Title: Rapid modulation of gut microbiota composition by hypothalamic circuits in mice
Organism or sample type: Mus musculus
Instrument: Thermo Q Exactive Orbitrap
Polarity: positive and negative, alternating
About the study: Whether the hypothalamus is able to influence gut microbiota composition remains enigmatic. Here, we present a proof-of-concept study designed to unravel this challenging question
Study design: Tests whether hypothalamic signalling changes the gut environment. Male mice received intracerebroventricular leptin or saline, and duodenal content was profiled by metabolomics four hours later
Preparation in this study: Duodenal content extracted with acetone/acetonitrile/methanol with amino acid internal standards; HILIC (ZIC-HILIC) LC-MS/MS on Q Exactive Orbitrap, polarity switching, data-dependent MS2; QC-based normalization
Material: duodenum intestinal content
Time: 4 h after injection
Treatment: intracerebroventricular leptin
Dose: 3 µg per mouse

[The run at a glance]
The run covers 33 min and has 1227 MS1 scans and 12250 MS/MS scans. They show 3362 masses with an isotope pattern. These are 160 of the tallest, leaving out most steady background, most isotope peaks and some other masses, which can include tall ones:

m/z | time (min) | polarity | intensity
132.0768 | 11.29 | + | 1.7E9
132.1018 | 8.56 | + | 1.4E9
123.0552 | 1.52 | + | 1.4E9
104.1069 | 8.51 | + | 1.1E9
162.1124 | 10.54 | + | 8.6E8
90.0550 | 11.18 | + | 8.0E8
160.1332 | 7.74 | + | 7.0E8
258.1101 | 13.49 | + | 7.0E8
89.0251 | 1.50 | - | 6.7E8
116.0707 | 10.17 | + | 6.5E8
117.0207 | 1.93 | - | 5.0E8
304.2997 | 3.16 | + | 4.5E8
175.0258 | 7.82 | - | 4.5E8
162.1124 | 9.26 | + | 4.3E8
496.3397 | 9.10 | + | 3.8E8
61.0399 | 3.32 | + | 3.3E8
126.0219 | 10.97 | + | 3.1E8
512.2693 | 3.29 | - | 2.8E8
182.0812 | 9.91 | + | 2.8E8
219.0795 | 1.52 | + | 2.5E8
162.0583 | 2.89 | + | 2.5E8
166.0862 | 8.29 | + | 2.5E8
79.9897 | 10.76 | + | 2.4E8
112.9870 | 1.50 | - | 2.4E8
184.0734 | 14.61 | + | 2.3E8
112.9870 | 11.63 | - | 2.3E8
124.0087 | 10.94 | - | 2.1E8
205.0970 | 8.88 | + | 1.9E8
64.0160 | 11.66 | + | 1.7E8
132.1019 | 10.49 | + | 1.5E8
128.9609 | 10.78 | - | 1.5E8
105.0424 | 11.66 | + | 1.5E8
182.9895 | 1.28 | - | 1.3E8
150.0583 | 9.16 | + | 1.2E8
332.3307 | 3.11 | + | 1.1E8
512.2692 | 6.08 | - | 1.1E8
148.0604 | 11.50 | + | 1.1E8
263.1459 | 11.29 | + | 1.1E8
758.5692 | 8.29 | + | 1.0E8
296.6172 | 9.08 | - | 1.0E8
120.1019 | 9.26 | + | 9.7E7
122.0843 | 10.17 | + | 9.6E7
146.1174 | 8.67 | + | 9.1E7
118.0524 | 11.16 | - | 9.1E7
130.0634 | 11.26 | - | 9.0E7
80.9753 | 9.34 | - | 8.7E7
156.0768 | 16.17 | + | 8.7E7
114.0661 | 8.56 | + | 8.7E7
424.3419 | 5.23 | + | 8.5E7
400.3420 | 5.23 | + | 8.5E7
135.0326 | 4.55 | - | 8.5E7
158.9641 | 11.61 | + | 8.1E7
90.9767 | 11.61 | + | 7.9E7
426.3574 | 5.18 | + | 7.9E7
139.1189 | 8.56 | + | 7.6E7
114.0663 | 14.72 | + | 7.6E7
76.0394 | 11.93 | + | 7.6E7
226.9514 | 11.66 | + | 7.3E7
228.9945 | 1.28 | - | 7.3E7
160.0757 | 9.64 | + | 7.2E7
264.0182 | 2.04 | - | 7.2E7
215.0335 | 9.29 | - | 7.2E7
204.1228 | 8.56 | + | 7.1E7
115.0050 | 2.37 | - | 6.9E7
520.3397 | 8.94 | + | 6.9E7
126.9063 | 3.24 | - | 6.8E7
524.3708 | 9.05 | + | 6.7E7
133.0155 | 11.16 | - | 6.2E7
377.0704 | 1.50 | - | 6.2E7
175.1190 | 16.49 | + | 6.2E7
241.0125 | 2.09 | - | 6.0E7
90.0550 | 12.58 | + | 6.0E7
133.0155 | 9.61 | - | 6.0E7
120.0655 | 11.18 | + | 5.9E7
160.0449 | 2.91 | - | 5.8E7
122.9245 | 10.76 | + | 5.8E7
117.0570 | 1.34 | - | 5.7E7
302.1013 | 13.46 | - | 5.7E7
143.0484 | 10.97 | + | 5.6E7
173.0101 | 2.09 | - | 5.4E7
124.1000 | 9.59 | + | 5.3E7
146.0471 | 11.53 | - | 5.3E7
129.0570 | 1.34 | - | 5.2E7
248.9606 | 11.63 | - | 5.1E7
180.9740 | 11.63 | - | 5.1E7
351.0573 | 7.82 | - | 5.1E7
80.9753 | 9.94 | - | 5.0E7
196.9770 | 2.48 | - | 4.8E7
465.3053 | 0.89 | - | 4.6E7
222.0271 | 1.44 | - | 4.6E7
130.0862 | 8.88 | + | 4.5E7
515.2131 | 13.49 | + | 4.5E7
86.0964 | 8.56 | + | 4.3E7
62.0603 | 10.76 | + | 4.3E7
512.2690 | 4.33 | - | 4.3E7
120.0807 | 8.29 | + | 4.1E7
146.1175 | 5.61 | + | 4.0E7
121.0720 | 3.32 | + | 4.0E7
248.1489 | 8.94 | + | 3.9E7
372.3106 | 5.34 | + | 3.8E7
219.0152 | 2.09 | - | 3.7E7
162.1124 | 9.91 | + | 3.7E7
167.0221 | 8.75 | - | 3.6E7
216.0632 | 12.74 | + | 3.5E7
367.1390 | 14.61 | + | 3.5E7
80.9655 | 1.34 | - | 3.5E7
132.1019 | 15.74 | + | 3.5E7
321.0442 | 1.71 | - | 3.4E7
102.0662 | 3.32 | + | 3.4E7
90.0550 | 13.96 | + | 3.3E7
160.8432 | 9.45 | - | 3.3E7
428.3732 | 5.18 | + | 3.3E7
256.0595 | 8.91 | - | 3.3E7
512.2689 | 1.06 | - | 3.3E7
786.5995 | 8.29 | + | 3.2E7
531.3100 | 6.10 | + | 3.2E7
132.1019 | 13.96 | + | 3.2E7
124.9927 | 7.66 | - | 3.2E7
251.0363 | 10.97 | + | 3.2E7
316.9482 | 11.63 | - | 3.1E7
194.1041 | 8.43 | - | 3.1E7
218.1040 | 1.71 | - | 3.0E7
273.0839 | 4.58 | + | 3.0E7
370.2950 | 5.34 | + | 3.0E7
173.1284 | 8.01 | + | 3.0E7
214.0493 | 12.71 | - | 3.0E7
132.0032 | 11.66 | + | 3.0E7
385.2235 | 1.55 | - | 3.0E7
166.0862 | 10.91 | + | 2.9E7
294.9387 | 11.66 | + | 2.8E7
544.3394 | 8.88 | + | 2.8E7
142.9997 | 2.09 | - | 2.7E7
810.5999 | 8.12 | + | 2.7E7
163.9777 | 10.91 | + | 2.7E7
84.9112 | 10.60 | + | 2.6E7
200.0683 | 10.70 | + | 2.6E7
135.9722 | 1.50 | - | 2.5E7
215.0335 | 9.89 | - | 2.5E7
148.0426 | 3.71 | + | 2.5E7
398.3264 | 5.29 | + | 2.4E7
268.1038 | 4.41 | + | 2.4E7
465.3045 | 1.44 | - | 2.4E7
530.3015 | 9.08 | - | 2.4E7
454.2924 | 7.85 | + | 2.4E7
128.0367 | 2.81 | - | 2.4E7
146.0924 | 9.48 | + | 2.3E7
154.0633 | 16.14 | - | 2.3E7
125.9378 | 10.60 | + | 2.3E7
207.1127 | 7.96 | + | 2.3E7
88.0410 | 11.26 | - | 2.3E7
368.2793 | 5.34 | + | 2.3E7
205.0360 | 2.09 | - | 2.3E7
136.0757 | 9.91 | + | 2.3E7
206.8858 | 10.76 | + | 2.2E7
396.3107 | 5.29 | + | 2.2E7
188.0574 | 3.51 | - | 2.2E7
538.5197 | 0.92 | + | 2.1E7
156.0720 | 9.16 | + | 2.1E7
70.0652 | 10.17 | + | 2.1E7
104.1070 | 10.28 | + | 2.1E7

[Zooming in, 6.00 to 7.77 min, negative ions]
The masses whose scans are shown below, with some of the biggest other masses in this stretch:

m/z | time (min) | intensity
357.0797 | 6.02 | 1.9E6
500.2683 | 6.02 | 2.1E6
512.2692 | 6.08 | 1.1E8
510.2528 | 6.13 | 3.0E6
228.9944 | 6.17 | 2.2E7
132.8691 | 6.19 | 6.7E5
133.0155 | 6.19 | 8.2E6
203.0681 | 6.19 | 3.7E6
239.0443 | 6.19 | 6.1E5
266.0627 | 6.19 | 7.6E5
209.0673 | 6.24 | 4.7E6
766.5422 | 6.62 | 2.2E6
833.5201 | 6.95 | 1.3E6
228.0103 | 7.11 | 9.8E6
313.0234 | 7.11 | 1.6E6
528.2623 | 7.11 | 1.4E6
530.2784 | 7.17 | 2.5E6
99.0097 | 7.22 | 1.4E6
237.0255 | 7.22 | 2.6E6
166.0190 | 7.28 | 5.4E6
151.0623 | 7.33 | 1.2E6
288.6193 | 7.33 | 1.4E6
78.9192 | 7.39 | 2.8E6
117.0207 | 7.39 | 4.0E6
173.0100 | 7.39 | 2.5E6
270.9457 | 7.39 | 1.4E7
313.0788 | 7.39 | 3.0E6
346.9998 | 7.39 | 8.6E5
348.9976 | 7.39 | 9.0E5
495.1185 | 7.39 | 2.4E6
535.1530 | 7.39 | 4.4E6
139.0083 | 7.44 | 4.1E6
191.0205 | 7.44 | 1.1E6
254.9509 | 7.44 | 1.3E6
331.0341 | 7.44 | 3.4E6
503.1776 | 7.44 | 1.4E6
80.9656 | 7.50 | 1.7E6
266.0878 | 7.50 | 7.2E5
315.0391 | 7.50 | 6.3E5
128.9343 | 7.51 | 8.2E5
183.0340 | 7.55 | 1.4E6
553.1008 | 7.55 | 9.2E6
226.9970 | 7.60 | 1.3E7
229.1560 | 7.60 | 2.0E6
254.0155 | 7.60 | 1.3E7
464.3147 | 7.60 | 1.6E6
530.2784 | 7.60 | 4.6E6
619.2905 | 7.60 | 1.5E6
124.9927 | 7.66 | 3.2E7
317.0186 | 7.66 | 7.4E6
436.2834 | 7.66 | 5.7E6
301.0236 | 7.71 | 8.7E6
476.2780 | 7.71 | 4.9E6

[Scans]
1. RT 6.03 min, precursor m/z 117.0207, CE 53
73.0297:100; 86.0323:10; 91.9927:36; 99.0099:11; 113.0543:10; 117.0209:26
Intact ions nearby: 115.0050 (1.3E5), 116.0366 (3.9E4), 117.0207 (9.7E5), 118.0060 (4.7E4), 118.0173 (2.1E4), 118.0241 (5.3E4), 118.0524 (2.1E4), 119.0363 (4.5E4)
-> Losses from the precursor: H2O to 99.0099. By mass alone: 73.0297 C3H5O2-.

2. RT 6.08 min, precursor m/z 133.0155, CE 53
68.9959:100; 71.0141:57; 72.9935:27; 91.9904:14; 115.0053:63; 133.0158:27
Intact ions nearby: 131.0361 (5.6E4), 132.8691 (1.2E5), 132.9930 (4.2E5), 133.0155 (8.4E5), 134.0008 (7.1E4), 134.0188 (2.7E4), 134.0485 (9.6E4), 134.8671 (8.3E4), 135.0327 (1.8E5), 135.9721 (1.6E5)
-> Ion formula probably C5HN4O-. This scan alone may not settle the call. Some main peaks are unassigned, so the spectrum may be mixed.

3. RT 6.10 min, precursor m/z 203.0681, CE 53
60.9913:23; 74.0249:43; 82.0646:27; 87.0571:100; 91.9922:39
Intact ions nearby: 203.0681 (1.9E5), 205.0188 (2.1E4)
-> Ion formula probably C7H11N2O5-. Class: Carboxylic acids and derivatives. This scan alone may not settle the call.
Peak assignments: 74.0249 C2H4NO2-; 87.0571 C3H7N2O-
Structure candidates for C7H12N2O5 [M-H]-, most likely first: 2-[[(2S)-2-acetamido-3-hydroxypropanoyl]amino]acetic acid, CC(=O)NC(CO)C(=O)NCC(=O)O 0.16; none of these 0.84

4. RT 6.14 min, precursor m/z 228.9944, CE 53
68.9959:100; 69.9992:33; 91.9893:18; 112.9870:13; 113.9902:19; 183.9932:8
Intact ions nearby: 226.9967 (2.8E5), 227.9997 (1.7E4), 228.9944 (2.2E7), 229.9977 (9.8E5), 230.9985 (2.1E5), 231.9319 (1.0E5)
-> Ion formula C4H3F6O4-; adduct and structure open. Class: Organooxygen compounds. This scan alone may not settle the call.
Peak assignments: 68.9959 CF3-

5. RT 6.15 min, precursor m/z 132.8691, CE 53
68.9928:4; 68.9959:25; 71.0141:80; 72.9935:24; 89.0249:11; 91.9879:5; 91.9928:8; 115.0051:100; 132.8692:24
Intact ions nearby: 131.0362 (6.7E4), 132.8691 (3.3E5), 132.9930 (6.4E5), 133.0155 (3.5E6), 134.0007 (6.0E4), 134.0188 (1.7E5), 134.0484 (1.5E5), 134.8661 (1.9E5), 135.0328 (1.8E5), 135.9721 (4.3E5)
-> No annotation. The spectrum may be mixed.

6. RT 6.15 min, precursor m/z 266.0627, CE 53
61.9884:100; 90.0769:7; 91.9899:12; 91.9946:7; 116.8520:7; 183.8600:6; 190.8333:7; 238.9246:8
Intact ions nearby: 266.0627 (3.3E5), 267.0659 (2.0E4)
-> Elutes with scan 3, and the two masses fit one molecule, C7H12N2O5, as [M-H]- there and [M+NO3]- here. Going by this scan only: Formula candidates: C7H12N3O8-, score 0.51.

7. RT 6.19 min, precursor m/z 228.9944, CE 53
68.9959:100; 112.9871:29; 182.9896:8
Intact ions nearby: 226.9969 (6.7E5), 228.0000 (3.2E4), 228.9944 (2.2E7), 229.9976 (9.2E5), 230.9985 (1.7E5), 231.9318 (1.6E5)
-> Ion formula probably C4H3F6O4-.
Peak assignments: 68.9959 CF3-; 182.9896 C3HF6O2- (loss of CH2O2)

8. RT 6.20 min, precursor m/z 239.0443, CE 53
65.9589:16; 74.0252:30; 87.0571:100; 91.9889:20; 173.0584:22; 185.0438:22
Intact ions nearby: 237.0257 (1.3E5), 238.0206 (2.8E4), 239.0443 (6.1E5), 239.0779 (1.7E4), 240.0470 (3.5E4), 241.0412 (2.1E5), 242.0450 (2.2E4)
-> Appears at about the same time as scan 3, and together they fit one molecule, C7H12N2O5, as [M-H]- there and [M+Cl]- here. That would make the ion C7H12ClN2O5-.
Peak assignments: 74.0252 C2H4NO2-; 87.0571 C3H7N2O-

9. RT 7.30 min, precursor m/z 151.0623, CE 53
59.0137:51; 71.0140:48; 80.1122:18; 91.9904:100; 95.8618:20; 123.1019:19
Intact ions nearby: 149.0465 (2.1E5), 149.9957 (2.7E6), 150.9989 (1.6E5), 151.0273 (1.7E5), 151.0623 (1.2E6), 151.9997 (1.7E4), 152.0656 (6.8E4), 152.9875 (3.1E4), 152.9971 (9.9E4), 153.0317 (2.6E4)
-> By mass alone: 59.0137 C2H3O2-.

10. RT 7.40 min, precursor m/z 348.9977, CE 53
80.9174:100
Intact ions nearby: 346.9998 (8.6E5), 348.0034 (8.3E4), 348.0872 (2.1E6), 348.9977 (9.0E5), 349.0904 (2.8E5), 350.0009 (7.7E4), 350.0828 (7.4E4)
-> Likely inorganic or metal-containing ion.

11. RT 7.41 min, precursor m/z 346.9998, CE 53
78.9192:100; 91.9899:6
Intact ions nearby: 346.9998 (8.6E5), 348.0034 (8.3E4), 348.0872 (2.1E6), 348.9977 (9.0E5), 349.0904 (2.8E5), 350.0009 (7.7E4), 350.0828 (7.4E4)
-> Formula candidates: C16H10BrF2N2-, score 0.30.

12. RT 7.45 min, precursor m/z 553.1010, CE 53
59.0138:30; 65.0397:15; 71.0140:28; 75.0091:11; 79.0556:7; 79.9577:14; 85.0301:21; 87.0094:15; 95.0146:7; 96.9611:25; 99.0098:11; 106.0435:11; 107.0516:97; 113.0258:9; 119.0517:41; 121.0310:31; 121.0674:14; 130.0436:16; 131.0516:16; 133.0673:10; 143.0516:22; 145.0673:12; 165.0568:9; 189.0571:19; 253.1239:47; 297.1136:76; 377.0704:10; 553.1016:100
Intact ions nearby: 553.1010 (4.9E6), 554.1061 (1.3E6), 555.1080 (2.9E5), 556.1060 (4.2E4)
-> Ion C24H25O13S-, likely [M-H]- of C24H26O13S; structure open.
Peak assignments: 59.0138 C2H3O2-; 65.0397 C5H5-; 71.0140 C3H3O2-; 75.0091 C2H3O3-; 79.0556 C6H7-; 85.0301 C4H5O2-; 87.0094 C3H3O3-; 95.0146 C5H3O2-; 96.9611 HO4S-; 99.0098 C4H3O3-; 165.0568 C9H9O3-; 253.1239 C17H17O2-; 297.1136 C18H17O4-; 377.0704 C18H17O7S-; 553.1016 C24H25O13S- (precursor)

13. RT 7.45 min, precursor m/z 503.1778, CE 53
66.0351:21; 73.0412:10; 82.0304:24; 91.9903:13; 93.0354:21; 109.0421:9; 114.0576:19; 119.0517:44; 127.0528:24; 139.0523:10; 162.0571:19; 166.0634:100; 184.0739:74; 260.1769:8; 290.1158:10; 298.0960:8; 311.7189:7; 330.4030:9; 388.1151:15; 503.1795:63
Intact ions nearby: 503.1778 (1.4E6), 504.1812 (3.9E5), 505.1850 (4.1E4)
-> By mass alone: 82.0304 C4H4NO-, 73.0412 C2H5N2O-, 66.0351 C4H4N-.

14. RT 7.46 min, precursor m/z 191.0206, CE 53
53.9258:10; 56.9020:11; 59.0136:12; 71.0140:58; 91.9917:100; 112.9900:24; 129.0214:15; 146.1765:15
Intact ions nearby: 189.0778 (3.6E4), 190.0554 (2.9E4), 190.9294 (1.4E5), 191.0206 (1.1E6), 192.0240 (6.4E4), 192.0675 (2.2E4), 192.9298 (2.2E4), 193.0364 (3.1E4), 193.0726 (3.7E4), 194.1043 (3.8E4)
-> By mass alone: 71.0140 C3H3O2-, 59.0136 C2H3O2-.

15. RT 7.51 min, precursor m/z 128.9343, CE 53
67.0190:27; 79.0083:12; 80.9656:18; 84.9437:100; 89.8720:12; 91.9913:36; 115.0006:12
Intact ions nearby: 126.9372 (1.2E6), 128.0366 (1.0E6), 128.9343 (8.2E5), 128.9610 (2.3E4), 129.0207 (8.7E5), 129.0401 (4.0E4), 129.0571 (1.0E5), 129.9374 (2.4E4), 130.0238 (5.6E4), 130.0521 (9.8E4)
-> Likely inorganic or metal-containing ion. This scan alone may not settle the call. The spectrum may be mixed.

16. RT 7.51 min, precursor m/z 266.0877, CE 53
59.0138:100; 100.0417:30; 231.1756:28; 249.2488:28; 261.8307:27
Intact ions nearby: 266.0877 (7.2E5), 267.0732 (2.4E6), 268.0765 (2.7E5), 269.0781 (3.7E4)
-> Ion formula probably C9H16NO8-.

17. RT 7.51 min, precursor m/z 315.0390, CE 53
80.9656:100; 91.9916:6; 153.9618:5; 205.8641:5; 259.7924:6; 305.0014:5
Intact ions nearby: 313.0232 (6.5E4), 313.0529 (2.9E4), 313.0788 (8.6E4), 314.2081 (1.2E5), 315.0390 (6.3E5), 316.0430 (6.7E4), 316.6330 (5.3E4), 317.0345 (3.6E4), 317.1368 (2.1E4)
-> Ion formula probably C9H15O10S-. Another ion of the same compound would help confirm this.
Peak assignments: 80.9656 HO3S-

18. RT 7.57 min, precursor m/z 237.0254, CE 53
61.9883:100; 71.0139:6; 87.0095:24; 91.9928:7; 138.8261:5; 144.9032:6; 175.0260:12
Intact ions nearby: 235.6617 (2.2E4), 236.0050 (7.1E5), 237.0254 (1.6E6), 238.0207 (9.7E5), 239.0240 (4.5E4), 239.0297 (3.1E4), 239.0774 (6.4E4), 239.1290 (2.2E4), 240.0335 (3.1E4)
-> Ion formula probably C7H9O9-. Another ion of the same compound would help confirm this. Some main peaks are unassigned, so the spectrum may be mixed.

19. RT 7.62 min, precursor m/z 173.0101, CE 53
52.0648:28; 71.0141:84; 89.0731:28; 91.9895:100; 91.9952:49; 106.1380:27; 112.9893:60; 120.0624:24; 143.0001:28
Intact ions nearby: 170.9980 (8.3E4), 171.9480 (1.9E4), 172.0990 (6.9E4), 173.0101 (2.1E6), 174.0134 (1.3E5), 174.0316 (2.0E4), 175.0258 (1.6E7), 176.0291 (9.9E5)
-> Losses from the precursor: CH2O to 143.0001, C2H4O2 to 112.9893. By mass alone: 71.0141 C3H3O2-.

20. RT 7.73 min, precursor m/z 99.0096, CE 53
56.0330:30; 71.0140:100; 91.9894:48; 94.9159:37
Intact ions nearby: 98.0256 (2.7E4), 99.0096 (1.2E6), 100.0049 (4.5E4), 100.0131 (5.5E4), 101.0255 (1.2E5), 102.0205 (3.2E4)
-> Ion formula probably C4H3O3-.

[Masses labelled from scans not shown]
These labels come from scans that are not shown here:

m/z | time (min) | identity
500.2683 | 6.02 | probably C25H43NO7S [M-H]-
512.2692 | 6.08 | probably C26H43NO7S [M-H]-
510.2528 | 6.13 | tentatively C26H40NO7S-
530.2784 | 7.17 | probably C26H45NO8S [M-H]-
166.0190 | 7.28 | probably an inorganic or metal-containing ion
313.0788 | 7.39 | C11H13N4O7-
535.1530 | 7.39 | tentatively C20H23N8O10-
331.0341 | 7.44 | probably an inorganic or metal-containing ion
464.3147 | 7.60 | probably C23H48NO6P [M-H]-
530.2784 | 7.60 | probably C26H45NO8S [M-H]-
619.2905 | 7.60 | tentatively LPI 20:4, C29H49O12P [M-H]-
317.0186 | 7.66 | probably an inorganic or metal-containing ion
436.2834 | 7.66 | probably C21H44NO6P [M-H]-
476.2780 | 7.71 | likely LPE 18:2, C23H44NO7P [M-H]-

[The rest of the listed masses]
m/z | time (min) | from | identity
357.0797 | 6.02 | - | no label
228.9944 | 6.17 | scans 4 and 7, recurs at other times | probably C4H3F6O4- (perhaps background, or a peak's tail)
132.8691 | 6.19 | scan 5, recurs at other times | no label (perhaps background, or a peak's tail)
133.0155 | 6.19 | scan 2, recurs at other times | tentatively C5HN4O- (the spectrum may be mixed) (perhaps background, or a peak's tail)
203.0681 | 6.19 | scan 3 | tentatively C7H11N2O5-, which with 239.0443 and 266.0627 fits [M-H]- of C7H12N2O5
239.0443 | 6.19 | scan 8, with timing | probably [M+Cl]- of the molecule that gives 203.0681 (tentatively C7H12N2O5)
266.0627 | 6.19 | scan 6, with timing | probably [M+NO3]- of the molecule that gives 203.0681 (tentatively C7H12N2O5)
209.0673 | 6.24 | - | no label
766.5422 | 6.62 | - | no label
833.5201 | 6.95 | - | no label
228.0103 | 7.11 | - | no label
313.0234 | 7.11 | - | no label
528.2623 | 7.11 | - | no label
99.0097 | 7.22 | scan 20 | tentatively C4H3O3-
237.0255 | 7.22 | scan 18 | tentatively C7H9O9- (the spectrum may be mixed)
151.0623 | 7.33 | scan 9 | no label
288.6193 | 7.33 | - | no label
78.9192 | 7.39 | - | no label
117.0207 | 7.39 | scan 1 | no label
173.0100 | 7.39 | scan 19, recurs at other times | no label (perhaps background, or a peak's tail)
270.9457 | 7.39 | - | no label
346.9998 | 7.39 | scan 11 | no label
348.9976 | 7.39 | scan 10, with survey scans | probably an isotope peak of 346.9998
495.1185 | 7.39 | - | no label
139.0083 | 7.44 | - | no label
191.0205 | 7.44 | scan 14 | no label
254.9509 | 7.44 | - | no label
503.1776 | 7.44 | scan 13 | no label
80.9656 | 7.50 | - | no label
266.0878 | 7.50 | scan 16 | tentatively C9H16NO8-
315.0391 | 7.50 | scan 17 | tentatively C9H15O10S-
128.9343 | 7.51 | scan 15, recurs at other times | probably an inorganic or metal-containing ion (perhaps background, or a peak's tail)
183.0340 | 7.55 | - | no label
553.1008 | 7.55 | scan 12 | probably C24H26O13S [M-H]-
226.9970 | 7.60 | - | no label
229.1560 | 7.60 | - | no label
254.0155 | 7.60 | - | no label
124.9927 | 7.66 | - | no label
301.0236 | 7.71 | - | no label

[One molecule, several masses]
- At 6.19 min, 3 masses probably come from one molecule, C7H12N2O5: 203.0681 [M-H]-, 239.0443 [M+Cl]- and 266.0627 [M+NO3]-.